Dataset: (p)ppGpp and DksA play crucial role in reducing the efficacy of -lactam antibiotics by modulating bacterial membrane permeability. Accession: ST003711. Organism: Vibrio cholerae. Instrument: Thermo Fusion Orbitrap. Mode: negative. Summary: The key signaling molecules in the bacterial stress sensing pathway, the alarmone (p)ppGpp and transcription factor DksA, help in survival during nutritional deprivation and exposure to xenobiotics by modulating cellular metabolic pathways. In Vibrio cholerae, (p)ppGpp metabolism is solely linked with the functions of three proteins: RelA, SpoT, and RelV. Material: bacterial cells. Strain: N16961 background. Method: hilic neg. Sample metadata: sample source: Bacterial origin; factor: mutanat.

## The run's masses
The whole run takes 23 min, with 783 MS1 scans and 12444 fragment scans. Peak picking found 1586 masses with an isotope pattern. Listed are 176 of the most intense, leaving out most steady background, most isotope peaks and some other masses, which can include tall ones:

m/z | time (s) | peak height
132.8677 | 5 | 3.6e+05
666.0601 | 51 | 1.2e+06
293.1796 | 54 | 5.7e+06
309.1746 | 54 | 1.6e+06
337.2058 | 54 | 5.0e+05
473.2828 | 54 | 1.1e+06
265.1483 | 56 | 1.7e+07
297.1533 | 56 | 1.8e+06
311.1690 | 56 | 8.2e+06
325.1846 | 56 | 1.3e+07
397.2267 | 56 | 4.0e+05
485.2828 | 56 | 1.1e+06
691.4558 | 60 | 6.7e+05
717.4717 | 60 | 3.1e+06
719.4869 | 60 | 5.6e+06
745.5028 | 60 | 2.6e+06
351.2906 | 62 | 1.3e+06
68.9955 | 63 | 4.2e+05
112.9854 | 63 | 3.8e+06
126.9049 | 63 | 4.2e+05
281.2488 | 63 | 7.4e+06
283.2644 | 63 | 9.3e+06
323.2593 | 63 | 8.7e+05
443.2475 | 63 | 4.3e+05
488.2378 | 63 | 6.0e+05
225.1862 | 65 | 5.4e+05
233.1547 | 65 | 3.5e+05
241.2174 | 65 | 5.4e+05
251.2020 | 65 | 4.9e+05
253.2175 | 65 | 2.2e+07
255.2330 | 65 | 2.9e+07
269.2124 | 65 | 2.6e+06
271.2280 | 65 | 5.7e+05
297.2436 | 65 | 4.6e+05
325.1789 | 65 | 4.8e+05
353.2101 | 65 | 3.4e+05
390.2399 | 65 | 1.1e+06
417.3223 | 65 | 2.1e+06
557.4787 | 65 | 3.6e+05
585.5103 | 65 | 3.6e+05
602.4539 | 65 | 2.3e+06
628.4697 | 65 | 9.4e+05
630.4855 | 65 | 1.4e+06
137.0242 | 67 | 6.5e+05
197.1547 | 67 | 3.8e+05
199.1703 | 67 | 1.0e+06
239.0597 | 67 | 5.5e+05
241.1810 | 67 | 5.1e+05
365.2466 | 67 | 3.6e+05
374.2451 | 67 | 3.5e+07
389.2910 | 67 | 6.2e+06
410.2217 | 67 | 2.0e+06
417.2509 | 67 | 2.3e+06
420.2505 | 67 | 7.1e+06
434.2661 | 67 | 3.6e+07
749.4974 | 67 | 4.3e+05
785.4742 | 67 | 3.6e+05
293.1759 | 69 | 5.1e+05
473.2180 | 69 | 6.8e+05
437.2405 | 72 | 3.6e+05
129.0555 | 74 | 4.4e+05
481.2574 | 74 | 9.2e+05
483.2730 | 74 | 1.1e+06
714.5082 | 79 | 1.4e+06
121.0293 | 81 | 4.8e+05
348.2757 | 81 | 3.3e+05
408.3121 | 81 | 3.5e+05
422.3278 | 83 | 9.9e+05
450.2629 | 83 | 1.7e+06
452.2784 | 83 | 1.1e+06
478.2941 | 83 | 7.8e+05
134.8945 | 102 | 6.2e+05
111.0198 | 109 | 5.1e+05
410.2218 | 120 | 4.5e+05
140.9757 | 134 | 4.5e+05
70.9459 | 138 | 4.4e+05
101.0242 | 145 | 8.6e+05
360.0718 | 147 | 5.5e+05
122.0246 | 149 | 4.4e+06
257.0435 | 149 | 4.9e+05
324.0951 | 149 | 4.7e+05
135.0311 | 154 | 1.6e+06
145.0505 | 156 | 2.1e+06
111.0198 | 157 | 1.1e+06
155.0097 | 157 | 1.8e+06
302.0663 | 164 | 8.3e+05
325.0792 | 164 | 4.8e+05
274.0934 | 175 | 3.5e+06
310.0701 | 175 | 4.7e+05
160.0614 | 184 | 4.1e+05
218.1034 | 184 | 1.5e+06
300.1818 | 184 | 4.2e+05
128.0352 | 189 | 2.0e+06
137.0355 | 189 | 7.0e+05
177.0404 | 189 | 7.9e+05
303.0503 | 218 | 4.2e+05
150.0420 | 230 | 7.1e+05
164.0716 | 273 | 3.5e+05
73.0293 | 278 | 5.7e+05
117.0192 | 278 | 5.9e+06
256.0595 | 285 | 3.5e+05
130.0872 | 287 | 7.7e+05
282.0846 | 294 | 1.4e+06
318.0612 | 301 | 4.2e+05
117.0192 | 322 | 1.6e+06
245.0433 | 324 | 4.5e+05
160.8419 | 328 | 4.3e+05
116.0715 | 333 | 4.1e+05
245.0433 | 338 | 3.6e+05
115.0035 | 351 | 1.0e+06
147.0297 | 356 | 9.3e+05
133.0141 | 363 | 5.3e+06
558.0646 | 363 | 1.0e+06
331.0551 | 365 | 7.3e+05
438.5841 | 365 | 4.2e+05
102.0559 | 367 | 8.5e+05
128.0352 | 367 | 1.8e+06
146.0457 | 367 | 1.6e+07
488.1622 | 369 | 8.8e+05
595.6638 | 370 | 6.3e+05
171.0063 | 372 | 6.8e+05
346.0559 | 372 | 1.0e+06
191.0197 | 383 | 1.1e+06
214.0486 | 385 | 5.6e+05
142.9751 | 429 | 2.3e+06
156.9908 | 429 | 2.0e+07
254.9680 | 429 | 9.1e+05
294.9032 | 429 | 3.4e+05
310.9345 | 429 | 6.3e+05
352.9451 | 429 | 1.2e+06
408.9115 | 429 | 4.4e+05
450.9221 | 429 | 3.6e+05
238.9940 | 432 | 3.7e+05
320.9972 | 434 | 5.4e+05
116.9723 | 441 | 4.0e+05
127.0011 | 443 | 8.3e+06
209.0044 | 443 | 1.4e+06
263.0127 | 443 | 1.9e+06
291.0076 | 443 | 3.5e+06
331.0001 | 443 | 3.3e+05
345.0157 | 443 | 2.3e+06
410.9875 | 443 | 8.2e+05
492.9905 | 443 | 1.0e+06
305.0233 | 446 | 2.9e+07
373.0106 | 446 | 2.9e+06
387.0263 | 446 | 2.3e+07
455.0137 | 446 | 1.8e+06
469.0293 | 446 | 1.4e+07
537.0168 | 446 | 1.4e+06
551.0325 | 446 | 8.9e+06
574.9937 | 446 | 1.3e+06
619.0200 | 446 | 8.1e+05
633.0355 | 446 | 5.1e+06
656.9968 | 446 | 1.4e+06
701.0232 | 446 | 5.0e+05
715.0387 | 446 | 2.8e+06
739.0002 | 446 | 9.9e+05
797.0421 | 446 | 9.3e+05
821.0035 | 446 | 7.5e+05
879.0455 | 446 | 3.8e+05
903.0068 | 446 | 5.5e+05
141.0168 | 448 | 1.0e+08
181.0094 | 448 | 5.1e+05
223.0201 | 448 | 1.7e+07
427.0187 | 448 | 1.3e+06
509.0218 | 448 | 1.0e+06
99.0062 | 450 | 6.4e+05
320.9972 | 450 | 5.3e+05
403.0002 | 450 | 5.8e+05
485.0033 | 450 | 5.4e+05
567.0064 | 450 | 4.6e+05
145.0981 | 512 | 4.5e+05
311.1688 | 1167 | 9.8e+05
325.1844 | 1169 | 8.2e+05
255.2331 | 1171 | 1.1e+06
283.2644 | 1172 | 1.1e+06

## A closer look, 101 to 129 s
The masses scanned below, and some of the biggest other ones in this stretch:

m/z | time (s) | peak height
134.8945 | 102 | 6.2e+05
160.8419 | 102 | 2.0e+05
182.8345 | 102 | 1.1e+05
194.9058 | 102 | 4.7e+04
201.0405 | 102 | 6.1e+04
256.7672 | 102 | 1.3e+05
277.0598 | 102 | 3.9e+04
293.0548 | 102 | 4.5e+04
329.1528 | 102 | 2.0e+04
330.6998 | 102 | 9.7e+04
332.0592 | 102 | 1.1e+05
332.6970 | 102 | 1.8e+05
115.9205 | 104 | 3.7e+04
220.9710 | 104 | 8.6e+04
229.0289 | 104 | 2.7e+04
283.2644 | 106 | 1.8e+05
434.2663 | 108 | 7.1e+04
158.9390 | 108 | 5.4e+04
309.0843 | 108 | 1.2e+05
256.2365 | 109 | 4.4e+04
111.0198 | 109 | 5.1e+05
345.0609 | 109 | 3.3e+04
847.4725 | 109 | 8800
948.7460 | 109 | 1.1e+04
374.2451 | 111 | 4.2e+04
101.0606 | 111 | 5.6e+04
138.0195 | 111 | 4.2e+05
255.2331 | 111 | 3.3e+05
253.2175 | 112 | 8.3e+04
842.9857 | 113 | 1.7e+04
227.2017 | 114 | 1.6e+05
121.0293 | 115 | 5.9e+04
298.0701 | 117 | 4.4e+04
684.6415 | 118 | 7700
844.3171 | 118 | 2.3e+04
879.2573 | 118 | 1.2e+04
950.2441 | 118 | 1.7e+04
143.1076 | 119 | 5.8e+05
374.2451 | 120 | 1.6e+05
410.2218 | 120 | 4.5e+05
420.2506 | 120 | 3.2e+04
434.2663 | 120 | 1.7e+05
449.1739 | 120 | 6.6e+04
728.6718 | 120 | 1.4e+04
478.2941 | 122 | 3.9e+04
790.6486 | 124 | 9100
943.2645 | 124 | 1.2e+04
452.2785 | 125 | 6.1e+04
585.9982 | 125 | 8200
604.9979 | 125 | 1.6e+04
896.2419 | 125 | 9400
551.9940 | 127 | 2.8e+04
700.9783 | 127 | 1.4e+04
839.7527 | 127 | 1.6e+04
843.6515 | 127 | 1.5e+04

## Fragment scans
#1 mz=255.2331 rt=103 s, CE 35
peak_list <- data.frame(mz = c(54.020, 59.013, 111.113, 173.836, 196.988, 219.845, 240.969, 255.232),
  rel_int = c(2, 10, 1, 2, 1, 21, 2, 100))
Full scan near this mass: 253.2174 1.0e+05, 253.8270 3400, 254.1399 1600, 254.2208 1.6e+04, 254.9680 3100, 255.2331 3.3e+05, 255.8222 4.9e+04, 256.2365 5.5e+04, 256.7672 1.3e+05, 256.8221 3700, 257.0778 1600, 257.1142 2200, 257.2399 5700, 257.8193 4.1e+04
Best ion formula, uncertain: C16H31O2-.

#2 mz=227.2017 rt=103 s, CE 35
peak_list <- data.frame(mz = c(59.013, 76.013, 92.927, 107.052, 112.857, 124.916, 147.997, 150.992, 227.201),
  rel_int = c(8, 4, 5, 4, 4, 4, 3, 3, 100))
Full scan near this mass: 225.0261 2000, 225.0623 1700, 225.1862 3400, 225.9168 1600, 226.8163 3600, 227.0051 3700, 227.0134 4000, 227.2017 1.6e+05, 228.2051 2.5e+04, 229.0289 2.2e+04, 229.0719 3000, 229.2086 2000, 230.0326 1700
Ion formula C14H27O2-; adduct and structure open.

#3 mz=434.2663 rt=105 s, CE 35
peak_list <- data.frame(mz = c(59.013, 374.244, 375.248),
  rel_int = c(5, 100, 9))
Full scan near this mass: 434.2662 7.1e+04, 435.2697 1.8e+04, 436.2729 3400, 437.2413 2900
C23H36N3O5-; most likely C21H33N3O3 as [M+CH3COO]-. No structure assigned. Class: Benzene and substituted derivatives.
Chance of each structure for C21H33N3O3 [M+CH3COO]-:
  CC(C)(C)C(=O)Nc1cc(NC(=O)C(C)(C)C)cc(NC(=O)C(C)(C)C)c1 0.31
  N-[3,5-bis(3-methylbutanoylamino)phenyl]-3-methylbutanamide, CC(C)CC(=O)Nc1cc(NC(=O)CC(C)C)cc(NC(=O)CC(C)C)c1 0.04
  something else 0.65
Fragment ions:
  59.013 C2H3O2-
  374.244 C21H32N3O3- (loss of C2H4O2)

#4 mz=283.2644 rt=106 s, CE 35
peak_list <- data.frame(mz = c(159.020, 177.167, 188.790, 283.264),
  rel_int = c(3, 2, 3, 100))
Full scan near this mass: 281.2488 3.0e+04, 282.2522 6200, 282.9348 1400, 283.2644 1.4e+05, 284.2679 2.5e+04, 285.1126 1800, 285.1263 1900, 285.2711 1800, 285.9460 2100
Best ion formula, uncertain: C18H35O2-.

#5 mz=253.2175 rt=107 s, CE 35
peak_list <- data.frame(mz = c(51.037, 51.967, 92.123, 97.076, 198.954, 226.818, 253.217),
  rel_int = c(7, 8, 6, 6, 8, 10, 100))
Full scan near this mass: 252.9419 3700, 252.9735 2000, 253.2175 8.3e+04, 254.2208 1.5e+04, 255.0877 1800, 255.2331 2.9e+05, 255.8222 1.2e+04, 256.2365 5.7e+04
Best ion formula, uncertain: C16H29O2-.

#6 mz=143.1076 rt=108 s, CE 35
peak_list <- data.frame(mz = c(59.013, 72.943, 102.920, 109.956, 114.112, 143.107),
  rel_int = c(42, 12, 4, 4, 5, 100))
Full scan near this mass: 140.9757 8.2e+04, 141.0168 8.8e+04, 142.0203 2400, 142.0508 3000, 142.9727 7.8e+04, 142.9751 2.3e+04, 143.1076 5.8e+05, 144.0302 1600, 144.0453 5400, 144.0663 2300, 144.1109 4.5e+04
C8H15O2-; most likely C8H16O2 as [M-H]-. No structure assigned.
Chance of each structure for C8H16O2 [M-H]-:
  Hexyl acetate, CCCCCCOC(C)=O 0.23
  something else 0.77
Fragment ions:
  59.013 C2H3O2- (loss of C6H12)
  143.107 C8H15O2- (precursor)

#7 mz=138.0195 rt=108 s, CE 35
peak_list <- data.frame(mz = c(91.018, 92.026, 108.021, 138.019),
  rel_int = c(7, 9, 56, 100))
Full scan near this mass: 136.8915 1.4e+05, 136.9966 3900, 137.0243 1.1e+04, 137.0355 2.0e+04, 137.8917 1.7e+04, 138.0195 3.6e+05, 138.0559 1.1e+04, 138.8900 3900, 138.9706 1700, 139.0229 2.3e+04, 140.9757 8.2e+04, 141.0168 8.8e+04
C6H4NO3-; most likely C6H5NO3 as [M-H]-. No structure assigned.

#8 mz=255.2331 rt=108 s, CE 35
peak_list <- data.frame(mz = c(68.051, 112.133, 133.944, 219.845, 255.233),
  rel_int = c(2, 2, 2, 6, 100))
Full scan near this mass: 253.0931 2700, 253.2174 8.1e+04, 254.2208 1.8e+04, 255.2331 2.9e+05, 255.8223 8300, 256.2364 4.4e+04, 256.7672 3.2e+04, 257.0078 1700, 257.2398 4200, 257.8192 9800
Best ion formula, uncertain: C16H31O2-.

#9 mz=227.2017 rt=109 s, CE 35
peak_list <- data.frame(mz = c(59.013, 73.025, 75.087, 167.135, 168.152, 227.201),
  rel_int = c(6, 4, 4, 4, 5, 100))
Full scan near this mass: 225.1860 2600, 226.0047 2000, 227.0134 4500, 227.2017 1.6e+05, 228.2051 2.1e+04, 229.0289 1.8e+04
C14H27O2-; most likely C14H28O2 as [M-H]-. No structure assigned.

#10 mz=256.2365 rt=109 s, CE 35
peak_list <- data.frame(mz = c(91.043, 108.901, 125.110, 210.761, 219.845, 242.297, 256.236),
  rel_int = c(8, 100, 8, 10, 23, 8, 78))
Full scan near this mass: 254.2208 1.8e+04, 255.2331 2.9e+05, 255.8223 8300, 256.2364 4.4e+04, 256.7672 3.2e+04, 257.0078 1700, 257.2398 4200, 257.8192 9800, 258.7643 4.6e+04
Best ion formula, uncertain: C16H31O2-. The selected precursor is its M+1 isotope peak.

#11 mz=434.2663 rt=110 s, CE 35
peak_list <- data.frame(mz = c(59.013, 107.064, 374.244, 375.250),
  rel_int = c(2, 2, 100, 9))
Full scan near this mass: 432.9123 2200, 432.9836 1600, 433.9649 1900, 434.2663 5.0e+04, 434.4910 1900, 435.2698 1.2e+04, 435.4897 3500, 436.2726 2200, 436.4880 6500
C23H36N3O5-; most likely C21H33N3O3 as [M+CH3COO]-. No structure assigned. Class: Benzene and substituted derivatives.
Chance of each structure for C21H33N3O3 [M+CH3COO]-:
  CC(C)(C)C(=O)Nc1cc(NC(=O)C(C)(C)C)cc(NC(=O)C(C)(C)C)c1 0.31
  N-[3,5-bis(3-methylbutanoylamino)phenyl]-3-methylbutanamide, CC(C)CC(=O)Nc1cc(NC(=O)CC(C)C)cc(NC(=O)CC(C)C)c1 0.04
  something else 0.65
Fragment ions:
  374.244 C21H32N3O3- (loss of C2H4O2)

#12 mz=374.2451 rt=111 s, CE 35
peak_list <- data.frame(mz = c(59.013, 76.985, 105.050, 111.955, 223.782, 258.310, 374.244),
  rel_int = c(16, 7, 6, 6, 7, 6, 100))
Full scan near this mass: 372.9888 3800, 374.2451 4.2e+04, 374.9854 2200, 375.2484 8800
Best ion formula, uncertain: C21H32N3O3-. Another ion of the same compound would help confirm this.

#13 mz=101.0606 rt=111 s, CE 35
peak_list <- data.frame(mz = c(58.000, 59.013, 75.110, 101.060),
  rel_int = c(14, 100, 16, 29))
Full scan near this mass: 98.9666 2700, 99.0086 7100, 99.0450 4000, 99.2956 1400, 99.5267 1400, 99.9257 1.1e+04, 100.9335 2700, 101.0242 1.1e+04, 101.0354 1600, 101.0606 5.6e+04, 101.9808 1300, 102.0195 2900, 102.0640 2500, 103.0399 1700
Best ion formula, uncertain: C5H9O2-.
Fragment ions:
  59.013 C2H3O2- (loss of C3H6)
  101.060 C5H9O2- (precursor)

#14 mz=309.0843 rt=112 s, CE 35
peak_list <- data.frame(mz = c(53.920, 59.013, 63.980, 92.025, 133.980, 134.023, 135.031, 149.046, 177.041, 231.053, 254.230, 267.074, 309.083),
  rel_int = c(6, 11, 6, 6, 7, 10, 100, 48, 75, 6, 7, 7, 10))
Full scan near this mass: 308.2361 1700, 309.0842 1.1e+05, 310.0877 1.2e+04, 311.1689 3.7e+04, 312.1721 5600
C12H13N4O6-; most likely C12H14N4O6 as [M-H]-. No structure assigned.
Chance of each structure for C12H14N4O6 [M-H]-:
  CC(=O)OCC1OC(n2cnc3c(=O)[nH]cnc32)C(O)C1O 0.22
  something else 0.78
Fragment ions:
  59.013 C2H3O2-
  92.025 C4H2N3-
  135.031 C5H3N4O-
  149.046 C6H5N4O-
  177.041 C7H5N4O2-
  309.083 C12H13N4O6- (precursor)

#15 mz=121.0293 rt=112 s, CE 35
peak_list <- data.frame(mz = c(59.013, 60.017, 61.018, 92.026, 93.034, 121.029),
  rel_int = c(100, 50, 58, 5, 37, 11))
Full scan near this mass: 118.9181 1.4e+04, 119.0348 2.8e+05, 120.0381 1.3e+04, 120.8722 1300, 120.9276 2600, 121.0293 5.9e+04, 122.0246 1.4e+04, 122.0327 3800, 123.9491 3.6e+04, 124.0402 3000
C7H5O2-; most likely C7H6O2 as [M-H]-. No structure assigned.

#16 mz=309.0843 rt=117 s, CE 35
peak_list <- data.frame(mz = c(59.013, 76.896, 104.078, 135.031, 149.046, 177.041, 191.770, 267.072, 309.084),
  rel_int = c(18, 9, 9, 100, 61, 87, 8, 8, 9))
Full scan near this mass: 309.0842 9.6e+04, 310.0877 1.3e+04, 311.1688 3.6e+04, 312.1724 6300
C12H13N4O6-; most likely C12H14N4O6 as [M-H]-. No structure assigned.
Chance of each structure for C12H14N4O6 [M-H]-:
  CC(=O)OCC1OC(n2cnc3c(=O)[nH]cnc32)C(O)C1O 0.22
  something else 0.78
Fragment ions:
  59.013 C2H3O2-
  135.031 C5H3N4O-
  149.046 C6H5N4O-
  177.041 C7H5N4O2-
  267.072 C10H11N4O5- (loss of C2H2O)
  309.084 C12H13N4O6- (precursor)

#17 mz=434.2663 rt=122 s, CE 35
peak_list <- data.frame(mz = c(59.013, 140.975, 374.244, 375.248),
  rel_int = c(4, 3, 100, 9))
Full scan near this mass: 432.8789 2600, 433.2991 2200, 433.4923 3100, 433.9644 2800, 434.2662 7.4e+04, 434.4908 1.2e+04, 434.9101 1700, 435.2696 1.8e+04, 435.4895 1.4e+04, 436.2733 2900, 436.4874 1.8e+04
C23H36N3O5-; most likely C21H33N3O3 as [M+CH3COO]-. No structure assigned. Class: Benzene and substituted derivatives.
Chance of each structure for C21H33N3O3 [M+CH3COO]-:
  CC(C)(C)C(=O)Nc1cc(NC(=O)C(C)(C)C)cc(NC(=O)C(C)(C)C)c1 0.31
  N-[3,5-bis(3-methylbutanoylamino)phenyl]-3-methylbutanamide, CC(C)CC(=O)Nc1cc(NC(=O)CC(C)C)cc(NC(=O)CC(C)C)c1 0.04
  something else 0.65
Fragment ions:
  374.244 C21H32N3O3- (loss of C2H4O2)

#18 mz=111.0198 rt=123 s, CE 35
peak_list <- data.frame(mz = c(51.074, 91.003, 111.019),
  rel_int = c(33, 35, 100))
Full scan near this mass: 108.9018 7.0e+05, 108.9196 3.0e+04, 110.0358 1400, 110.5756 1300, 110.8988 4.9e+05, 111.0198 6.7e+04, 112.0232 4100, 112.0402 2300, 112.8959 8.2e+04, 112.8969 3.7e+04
Ion formula C4H3N2O2-; adduct and structure open. A better scan would help confirm this. The spectrum may be mixed.

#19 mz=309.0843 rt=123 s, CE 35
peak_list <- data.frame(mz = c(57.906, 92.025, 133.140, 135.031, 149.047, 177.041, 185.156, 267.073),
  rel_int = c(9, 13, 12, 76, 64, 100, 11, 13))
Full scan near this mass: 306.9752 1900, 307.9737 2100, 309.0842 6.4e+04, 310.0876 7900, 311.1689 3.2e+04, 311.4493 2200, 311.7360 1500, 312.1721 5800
C12H13N4O6-; most likely C12H14N4O6 as [M-H]-. No structure assigned.
Chance of each structure for C12H14N4O6 [M-H]-:
  CC(=O)OCC1OC(n2cnc3c(=O)[nH]cnc32)C(O)C1O 0.22
  something else 0.78
Fragment ions:
  92.025 C4H2N3-
  135.031 C5H3N4O-
  149.047 C6H5N4O-
  177.041 C7H5N4O2-
  267.073 C10H11N4O5- (loss of C2H2O)

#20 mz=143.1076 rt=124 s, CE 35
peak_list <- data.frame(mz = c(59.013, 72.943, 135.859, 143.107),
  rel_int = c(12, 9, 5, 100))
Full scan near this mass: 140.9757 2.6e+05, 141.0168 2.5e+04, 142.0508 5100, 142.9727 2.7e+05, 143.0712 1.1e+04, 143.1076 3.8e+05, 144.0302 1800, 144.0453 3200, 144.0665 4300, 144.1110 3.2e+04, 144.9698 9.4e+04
Best ion formula, uncertain: C8H15O2-.

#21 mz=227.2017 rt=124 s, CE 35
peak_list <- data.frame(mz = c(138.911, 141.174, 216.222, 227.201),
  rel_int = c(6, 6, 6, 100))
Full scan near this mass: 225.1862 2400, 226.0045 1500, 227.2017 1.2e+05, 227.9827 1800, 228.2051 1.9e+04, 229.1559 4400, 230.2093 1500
Best ion formula, uncertain: C14H27O2-.

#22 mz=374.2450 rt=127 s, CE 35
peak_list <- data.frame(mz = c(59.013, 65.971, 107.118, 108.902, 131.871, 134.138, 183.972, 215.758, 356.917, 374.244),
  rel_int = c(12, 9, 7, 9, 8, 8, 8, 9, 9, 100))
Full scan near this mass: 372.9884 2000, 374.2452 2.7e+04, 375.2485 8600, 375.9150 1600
Comes out with scan 17, and the two masses fit one molecule, C21H33N3O3, as [M+CH3COO]- there and [M-H]- here. That would make the ion C21H32N3O3-.

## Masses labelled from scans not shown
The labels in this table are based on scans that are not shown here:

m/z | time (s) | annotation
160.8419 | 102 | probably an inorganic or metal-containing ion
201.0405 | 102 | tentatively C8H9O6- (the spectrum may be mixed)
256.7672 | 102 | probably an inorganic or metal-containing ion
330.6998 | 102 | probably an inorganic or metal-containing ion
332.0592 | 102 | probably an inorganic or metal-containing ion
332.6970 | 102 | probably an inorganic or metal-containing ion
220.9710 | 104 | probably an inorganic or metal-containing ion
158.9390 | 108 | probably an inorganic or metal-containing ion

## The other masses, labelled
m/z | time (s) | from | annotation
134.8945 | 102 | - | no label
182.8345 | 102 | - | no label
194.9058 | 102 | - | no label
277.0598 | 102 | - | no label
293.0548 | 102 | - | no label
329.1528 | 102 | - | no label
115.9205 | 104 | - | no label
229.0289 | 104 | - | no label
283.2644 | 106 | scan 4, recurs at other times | tentatively C18H35O2- (perhaps background, or a peak's tail)
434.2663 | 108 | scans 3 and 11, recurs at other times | probably C21H33N3O3 [M+CH3COO]- (perhaps background, or a peak's tail)
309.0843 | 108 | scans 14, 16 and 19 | probably C12H14N4O6 [M-H]-
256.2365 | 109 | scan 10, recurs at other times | perhaps an isotope peak of C16H31O2- (perhaps background, or a peak's tail)
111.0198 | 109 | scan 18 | probably C4H3N2O2- (the spectrum may be mixed)
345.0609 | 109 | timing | probably [M+Cl]- of the molecule that gives 309.0843 (C12H14N4O6)
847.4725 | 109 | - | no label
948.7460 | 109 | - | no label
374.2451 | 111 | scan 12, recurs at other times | tentatively C21H32N3O3- (perhaps background, or a peak's tail)
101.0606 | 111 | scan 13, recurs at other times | tentatively C5H9O2- (perhaps background, or a peak's tail)
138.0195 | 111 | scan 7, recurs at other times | probably C6H5NO3 [M-H]- (perhaps background, or a peak's tail)
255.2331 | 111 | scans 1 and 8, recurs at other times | tentatively C16H31O2- (perhaps background, or a peak's tail)
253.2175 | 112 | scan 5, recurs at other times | tentatively C16H29O2- (perhaps background, or a peak's tail)
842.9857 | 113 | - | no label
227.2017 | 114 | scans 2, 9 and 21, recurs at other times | probably C14H28O2 [M-H]- (perhaps background, or a peak's tail)
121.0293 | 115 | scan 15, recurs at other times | probably C7H6O2 [M-H]- (perhaps background, or a peak's tail)
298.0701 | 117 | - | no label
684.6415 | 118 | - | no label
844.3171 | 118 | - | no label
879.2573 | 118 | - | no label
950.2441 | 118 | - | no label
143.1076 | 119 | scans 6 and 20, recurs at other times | probably C8H16O2 [M-H]- (perhaps background, or a peak's tail)
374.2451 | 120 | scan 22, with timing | probably [M-H]- of the molecule that gives 434.2663 (C21H33N3O3)
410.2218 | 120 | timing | probably [M+Cl]- of the molecule that gives 434.2663 (C21H33N3O3)
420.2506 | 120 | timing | probably [M+HCOO]- of the molecule that gives 434.2663 (C21H33N3O3)
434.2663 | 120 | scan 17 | probably C21H33N3O3 [M+CH3COO]-
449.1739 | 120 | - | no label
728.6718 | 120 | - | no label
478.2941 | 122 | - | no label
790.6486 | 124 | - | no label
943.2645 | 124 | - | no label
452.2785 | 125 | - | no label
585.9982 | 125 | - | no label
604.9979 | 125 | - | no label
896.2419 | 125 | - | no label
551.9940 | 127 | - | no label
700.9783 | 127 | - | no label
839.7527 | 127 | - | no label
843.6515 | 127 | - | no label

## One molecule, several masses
- At 108 s, 2 masses probably come from one molecule, C12H14N4O6: 309.0843 [M-H]- and 345.0609 [M+Cl]-.
- At 120 s, 4 masses probably come from one molecule, C21H33N3O3: 434.2663 [M+CH3COO]-, 374.2451 [M-H]-, 420.2506 [M+HCOO]- and 410.2218 [M+Cl]-.